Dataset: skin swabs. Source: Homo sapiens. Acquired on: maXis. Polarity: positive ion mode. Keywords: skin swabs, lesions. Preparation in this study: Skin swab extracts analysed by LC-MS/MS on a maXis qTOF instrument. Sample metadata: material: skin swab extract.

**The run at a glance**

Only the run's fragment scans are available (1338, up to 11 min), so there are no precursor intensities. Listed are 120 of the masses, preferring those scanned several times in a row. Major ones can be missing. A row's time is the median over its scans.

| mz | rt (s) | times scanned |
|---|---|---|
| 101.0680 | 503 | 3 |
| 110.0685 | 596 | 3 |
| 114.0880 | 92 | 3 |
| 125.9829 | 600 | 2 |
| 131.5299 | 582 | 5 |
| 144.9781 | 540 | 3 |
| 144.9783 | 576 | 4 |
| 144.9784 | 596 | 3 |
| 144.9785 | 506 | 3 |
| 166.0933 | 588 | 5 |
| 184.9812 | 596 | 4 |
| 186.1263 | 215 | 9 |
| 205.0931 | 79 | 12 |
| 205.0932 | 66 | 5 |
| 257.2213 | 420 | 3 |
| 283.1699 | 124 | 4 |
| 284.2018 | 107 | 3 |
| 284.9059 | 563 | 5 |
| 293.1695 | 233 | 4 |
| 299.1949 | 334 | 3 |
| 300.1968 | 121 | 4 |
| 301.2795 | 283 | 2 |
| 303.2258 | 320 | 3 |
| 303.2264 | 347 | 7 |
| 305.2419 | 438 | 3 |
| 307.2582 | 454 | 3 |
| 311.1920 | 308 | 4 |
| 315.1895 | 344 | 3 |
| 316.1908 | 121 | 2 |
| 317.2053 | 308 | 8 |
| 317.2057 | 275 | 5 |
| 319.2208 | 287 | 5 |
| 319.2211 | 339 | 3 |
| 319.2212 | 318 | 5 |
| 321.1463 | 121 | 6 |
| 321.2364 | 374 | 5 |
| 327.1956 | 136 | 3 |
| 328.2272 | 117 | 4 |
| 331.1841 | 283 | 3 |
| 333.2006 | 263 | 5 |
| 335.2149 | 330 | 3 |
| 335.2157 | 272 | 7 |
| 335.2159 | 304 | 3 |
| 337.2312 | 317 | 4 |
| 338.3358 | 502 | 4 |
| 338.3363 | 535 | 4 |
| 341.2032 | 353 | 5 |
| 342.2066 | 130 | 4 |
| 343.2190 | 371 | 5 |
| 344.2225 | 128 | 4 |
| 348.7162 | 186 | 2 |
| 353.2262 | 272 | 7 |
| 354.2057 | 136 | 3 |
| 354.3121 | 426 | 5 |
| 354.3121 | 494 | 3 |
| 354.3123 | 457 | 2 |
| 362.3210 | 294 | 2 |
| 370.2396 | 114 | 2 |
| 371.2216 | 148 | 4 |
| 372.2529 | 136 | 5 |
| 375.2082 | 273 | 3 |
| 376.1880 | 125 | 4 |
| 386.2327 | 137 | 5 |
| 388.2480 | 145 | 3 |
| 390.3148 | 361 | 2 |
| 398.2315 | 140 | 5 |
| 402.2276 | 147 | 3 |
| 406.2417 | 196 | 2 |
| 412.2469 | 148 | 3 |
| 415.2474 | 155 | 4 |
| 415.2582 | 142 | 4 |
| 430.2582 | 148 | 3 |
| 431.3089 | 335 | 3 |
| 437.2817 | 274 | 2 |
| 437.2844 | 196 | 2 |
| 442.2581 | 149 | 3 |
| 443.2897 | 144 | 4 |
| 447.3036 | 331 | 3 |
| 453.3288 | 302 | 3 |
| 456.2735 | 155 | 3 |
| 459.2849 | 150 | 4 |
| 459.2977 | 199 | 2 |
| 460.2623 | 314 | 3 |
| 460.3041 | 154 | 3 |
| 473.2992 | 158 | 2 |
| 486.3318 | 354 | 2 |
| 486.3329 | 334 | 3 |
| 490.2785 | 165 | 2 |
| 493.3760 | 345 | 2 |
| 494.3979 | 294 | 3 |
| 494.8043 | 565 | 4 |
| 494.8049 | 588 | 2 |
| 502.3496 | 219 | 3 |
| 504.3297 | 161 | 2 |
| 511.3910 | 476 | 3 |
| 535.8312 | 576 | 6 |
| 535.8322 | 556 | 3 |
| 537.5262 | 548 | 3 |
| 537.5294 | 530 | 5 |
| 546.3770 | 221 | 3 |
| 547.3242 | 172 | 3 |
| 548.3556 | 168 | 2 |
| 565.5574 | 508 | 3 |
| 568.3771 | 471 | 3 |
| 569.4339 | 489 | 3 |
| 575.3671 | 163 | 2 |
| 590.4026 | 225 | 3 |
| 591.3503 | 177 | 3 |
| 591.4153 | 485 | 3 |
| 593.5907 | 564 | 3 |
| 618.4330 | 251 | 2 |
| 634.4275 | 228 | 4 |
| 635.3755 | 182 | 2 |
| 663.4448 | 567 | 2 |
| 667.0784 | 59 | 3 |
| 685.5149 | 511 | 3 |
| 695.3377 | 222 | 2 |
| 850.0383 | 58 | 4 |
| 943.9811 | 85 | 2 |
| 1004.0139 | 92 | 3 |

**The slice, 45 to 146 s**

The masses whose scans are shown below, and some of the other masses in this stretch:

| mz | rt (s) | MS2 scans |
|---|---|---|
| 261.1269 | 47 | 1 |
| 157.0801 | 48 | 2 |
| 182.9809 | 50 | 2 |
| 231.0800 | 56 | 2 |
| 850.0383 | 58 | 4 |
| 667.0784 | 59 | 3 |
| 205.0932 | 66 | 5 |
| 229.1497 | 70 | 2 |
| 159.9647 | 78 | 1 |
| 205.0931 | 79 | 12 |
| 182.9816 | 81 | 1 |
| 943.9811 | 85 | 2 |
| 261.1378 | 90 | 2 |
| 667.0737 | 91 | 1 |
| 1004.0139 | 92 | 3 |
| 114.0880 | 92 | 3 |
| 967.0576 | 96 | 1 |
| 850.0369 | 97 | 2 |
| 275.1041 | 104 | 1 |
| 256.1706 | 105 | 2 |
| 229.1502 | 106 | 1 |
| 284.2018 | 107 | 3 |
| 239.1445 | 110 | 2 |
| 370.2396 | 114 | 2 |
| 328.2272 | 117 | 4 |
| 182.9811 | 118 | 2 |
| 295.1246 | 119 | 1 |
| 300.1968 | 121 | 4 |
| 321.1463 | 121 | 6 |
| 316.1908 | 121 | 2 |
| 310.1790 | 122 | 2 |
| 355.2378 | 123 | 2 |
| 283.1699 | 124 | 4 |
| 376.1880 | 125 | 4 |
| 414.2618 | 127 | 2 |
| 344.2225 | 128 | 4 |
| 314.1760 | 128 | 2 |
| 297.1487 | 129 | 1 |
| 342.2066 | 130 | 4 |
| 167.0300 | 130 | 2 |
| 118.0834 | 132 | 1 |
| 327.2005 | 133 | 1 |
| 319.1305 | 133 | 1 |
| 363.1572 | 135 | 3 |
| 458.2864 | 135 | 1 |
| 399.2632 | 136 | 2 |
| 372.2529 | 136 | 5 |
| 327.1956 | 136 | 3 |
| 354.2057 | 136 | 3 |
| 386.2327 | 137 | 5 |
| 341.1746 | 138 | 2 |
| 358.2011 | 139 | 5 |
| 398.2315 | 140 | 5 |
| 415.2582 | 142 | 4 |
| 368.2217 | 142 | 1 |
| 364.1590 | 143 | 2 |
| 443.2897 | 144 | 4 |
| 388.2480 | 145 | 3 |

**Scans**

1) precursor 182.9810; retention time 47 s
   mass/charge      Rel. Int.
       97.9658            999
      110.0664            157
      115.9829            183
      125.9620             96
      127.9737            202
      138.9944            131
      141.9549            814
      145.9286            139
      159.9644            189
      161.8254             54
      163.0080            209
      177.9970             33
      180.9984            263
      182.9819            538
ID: Likely inorganic or metal-containing ion. A better scan would help confirm this.

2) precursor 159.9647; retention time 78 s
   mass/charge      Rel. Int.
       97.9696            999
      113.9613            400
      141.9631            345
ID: Likely inorganic or metal-containing ion. A better scan would help confirm this.

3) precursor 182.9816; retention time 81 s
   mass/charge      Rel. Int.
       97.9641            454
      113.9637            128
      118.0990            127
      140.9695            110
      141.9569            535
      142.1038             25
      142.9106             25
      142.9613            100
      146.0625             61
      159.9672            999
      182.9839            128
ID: Likely inorganic or metal-containing ion.

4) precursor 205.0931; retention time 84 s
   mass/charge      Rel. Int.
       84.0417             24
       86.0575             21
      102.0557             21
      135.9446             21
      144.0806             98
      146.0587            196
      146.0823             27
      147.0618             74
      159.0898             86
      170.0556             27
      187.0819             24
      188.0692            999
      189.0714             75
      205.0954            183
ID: Tentative formulas, best first: C9H12F3N2+, score 0.19; C9H14N2NaO2+, score 0.13. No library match.

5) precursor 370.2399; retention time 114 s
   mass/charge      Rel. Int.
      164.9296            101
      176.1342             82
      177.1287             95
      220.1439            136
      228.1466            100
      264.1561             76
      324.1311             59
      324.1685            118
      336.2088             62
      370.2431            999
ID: Ion formula probably C16H36NO8+. A better scan would help confirm this.

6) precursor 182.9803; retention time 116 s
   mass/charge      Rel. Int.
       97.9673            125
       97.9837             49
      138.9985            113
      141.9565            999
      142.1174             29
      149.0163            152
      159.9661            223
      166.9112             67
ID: Likely inorganic or metal-containing ion. A better scan would help confirm this.

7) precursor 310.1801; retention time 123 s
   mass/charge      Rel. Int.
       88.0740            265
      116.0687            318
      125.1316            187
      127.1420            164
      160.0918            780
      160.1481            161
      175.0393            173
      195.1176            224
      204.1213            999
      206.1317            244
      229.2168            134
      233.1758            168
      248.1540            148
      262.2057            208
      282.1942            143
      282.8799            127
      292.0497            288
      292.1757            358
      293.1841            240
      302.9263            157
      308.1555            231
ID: By mass alone: 125.1316 C9H17+, 116.0687 C5H10NO2+, 88.0740 C4H10NO+. No formula scored well. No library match.

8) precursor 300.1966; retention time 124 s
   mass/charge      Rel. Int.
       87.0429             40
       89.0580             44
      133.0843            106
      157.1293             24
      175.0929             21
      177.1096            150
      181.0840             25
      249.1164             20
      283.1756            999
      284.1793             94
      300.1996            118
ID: Ion formula probably C19H26NO2+. Some main peaks are unassigned, so the spectrum may be mixed.

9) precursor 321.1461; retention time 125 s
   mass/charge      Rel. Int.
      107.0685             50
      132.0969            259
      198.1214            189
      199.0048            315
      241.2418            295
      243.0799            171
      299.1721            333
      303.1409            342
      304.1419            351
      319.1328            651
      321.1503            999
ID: By mass alone: 107.0685 C4H11O3+. Tentative formulas, best first: C21H21O3+, score 0.17. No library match.

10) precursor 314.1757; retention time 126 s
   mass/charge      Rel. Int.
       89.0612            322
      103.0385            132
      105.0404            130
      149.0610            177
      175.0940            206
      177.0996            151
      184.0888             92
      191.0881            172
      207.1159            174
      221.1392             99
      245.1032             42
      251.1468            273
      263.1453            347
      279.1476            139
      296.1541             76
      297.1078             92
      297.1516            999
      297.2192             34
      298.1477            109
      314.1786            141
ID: Ion formula probably C19H24NO3+.
Fragment ions:
  103.0385: C4H7O3+
  149.0610: C9H9O2+
  207.1159: C16H15+
  297.1516: C19H21O3+ (loss of NH3)

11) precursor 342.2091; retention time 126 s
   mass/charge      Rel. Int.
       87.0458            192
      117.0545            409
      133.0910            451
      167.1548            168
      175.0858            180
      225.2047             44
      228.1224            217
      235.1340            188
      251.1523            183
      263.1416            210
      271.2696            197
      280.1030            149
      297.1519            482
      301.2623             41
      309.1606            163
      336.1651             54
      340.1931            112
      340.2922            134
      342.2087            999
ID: Precursor loses C2H7N to 297.1519. By mass alone: 167.1548 C10H19N2+, 87.0458 C4H7O2+. No formula scored well. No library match.

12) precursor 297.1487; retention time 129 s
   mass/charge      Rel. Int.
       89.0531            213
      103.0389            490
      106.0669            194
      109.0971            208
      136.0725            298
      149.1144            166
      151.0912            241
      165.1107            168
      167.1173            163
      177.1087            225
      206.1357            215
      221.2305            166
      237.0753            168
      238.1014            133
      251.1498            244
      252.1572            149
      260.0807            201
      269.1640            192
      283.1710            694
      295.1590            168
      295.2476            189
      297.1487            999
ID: Ion formula probably C19H21O3+. Another ion of the same compound would help confirm this. Some main peaks are unassigned, so the spectrum may be mixed.

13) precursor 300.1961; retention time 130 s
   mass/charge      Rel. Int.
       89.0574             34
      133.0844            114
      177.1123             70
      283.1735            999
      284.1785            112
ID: Ion formula probably C19H26NO2+.

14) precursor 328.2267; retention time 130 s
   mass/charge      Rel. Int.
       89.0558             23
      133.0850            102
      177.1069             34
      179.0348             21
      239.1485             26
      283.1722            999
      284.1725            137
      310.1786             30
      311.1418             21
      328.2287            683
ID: Tentative formulas, best first: C21H30NO2+, score 0.33. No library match.

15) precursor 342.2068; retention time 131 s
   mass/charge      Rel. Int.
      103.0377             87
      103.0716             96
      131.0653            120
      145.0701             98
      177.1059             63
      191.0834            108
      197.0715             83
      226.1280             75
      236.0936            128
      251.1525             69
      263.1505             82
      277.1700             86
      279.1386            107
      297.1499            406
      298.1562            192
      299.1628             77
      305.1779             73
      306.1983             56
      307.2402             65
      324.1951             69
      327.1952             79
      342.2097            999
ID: Ion formula probably C21H28NO3+.
Fragment ions:
  103.0377: C4H7O3+
  279.1386: C19H19O2+
  297.1499: C19H21O3+ (loss of C2H7N)
  299.1628: C19H23O3+ (loss of C2H5N)
  324.1951: C21H26NO2+ (loss of H2O)
  342.2097: C21H28NO3+ (precursor)

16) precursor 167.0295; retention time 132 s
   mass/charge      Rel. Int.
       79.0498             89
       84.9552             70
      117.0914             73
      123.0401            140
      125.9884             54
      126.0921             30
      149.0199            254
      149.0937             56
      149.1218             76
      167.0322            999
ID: Precursor loses H2O to 149.0199, CO2 to 123.0401. No formula scored well. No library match.

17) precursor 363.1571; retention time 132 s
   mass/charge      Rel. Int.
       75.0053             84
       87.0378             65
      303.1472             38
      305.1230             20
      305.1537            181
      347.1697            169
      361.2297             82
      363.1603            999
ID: Ion formula probably C21H24NaO4+. Another ion of the same compound would help confirm this.

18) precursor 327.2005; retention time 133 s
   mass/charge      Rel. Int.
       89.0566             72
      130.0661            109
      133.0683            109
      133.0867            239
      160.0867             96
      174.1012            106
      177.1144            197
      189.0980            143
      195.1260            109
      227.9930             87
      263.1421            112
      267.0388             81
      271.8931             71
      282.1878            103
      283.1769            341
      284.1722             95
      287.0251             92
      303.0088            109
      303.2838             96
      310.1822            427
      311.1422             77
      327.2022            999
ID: The ion is C14H31O8+. A better scan would help confirm this.

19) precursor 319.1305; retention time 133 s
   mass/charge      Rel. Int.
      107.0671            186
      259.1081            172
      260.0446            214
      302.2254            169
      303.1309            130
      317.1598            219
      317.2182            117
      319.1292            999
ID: Ion formula probably C19H20NaO3+. Another ion of the same compound would help confirm this.

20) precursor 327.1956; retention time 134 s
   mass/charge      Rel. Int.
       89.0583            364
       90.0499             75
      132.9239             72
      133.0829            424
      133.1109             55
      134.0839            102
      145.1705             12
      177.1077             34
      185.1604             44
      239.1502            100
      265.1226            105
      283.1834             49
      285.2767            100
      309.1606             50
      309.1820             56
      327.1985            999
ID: Ion formula probably C18H31O3S+. A better scan would help confirm this.

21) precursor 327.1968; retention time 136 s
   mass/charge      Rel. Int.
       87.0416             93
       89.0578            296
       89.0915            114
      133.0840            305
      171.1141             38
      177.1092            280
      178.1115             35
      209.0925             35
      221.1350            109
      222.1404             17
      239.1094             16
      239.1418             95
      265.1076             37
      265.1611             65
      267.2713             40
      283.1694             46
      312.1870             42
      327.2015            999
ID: [M+H]+ of C14H30O8, probably heptaethylene glycol, OCCOCCOCCOCCOCCOCCOCCO.

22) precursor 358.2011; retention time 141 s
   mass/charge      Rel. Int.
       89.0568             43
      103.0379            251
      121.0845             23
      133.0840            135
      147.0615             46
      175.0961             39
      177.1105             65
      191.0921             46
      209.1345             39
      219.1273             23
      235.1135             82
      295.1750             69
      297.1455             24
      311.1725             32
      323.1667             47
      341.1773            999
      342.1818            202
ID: Ion formula probably C21H28NO4+. A better scan would help confirm this.
Fragment ions:
  103.0379: C4H7O3+
  323.1667: C21H23O3+ (loss of H2O + NH3)
  341.1773: C21H25O4+ (loss of NH3)

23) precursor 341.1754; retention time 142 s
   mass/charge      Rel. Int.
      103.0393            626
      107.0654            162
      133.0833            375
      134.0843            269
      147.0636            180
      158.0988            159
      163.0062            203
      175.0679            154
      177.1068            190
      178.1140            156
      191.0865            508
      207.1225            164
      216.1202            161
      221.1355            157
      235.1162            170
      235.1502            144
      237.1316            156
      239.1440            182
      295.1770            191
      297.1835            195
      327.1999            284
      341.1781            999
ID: Precursor loses CO2 to 297.1835. No formula scored well. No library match.

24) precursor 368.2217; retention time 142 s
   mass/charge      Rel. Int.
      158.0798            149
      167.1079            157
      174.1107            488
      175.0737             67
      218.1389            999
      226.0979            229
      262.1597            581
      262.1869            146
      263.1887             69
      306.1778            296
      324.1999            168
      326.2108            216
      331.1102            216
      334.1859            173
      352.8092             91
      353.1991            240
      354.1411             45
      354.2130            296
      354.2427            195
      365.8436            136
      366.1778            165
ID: Ion formula probably C20H34NO3S+. Another ion of the same compound would help confirm this.
Fragment ions:
  158.0798: C7H12NO3+
  167.1079: C10H15O2+
  174.1107: C8H16NO3+
  175.0737: C11H11O2+
  324.1999: C18H30NO2S+ (loss of C2H4O)
  326.2108: C18H32NO2S+ (loss of C2H2O)
  334.1859: C19H28NO2S+
  354.2130: C19H32NO3S+ (loss of CH2)

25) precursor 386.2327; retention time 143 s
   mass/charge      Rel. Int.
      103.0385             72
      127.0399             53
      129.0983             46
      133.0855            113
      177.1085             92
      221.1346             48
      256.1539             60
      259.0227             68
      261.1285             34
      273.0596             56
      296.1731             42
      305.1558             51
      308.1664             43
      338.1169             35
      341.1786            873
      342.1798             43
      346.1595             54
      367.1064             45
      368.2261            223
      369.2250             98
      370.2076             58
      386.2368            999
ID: By mass alone: 103.0385 C4H7O3+. Tentative formulas, best first: C20H36NO4S+, score 0.15. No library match.

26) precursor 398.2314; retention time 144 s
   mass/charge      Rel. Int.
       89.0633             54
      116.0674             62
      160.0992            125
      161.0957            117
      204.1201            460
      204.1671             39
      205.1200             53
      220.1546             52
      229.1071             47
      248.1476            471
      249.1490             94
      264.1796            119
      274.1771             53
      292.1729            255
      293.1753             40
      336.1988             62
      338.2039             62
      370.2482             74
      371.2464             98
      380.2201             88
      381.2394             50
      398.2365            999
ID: Precursor loses H2O to 380.2201. No formula scored well. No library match.

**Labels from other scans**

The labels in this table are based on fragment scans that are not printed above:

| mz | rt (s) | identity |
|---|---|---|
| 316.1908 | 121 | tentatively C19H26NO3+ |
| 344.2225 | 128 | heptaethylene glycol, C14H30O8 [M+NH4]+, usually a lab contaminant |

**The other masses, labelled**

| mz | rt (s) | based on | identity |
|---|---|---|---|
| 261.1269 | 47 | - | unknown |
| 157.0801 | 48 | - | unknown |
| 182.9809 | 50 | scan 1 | probably an inorganic or metal-containing ion |
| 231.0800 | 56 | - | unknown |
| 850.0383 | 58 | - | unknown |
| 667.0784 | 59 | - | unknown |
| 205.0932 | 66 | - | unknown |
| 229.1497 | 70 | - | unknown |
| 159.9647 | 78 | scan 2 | probably an inorganic or metal-containing ion |
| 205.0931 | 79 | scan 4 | unknown |
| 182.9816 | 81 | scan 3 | probably an inorganic or metal-containing ion |
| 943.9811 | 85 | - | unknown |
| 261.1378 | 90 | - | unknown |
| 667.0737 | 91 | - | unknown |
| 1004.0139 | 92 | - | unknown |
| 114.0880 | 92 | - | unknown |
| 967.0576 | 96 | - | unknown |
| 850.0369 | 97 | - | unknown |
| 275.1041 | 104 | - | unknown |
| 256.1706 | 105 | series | likely an ethoxylated polymer, one of a series 44.026 Da apart in neutral mass |
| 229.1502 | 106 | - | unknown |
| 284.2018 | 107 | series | likely an ethoxylated polymer, one of a series 44.026 Da apart in neutral mass |
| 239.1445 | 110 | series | likely an ethoxylated polymer, one of a series 44.026 Da apart in neutral mass |
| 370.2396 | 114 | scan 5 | tentatively C16H36NO8+ |
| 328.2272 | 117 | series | likely an ethoxylated polymer, one of a series 44.026 Da apart in neutral mass |
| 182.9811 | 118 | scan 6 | probably an inorganic or metal-containing ion |
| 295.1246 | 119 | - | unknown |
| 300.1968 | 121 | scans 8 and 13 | tentatively C19H26NO2+ (the spectrum may be mixed), in a PEG-type series, so probably a contaminant |
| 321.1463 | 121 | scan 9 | unknown |
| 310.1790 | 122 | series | likely an ethoxylated polymer, one of a series 44.026 Da apart in neutral mass |
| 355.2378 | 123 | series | likely an ethoxylated polymer, one of a series 44.026 Da apart in neutral mass |
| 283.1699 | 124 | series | likely an ethoxylated polymer, one of a series 44.026 Da apart in neutral mass |
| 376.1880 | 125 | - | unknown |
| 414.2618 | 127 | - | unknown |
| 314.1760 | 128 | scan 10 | tentatively C19H24NO3+ |
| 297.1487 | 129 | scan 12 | tentatively C19H21O3+ (the spectrum may be mixed) |
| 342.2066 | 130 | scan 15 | tentatively C21H28NO3+, in a PEG-type series, so probably a contaminant |
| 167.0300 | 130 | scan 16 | unknown |
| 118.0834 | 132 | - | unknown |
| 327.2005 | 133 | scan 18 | probably C14H31O8+ |
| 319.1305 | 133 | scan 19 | tentatively C19H20NaO3+ |
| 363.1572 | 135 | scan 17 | tentatively C21H24NaO4+ |
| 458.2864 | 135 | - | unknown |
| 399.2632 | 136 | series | likely an ethoxylated polymer, one of a series 44.026 Da apart in neutral mass |
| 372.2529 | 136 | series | likely an ethoxylated polymer, one of a series 44.026 Da apart in neutral mass |
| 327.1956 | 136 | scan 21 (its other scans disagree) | likely heptaethylene glycol, C14H30O8 [M+H]+, usually a lab contaminant |
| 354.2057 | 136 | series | likely an ethoxylated polymer, one of a series 44.026 Da apart in neutral mass |
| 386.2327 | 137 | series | likely an ethoxylated polymer, one of a series 44.026 Da apart in neutral mass |
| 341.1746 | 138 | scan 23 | unknown |
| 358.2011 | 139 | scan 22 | tentatively C21H28NO4+ |
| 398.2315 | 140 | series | likely an ethoxylated polymer, one of a series 44.026 Da apart in neutral mass |
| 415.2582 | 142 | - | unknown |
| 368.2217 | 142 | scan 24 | tentatively C20H34NO3S+, in a PEG-type series, so probably a contaminant |
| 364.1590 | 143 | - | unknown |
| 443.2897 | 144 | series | likely an ethoxylated polymer, one of a series 44.026 Da apart in neutral mass |
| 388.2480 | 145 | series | likely an ethoxylated polymer, one of a series 44.026 Da apart in neutral mass |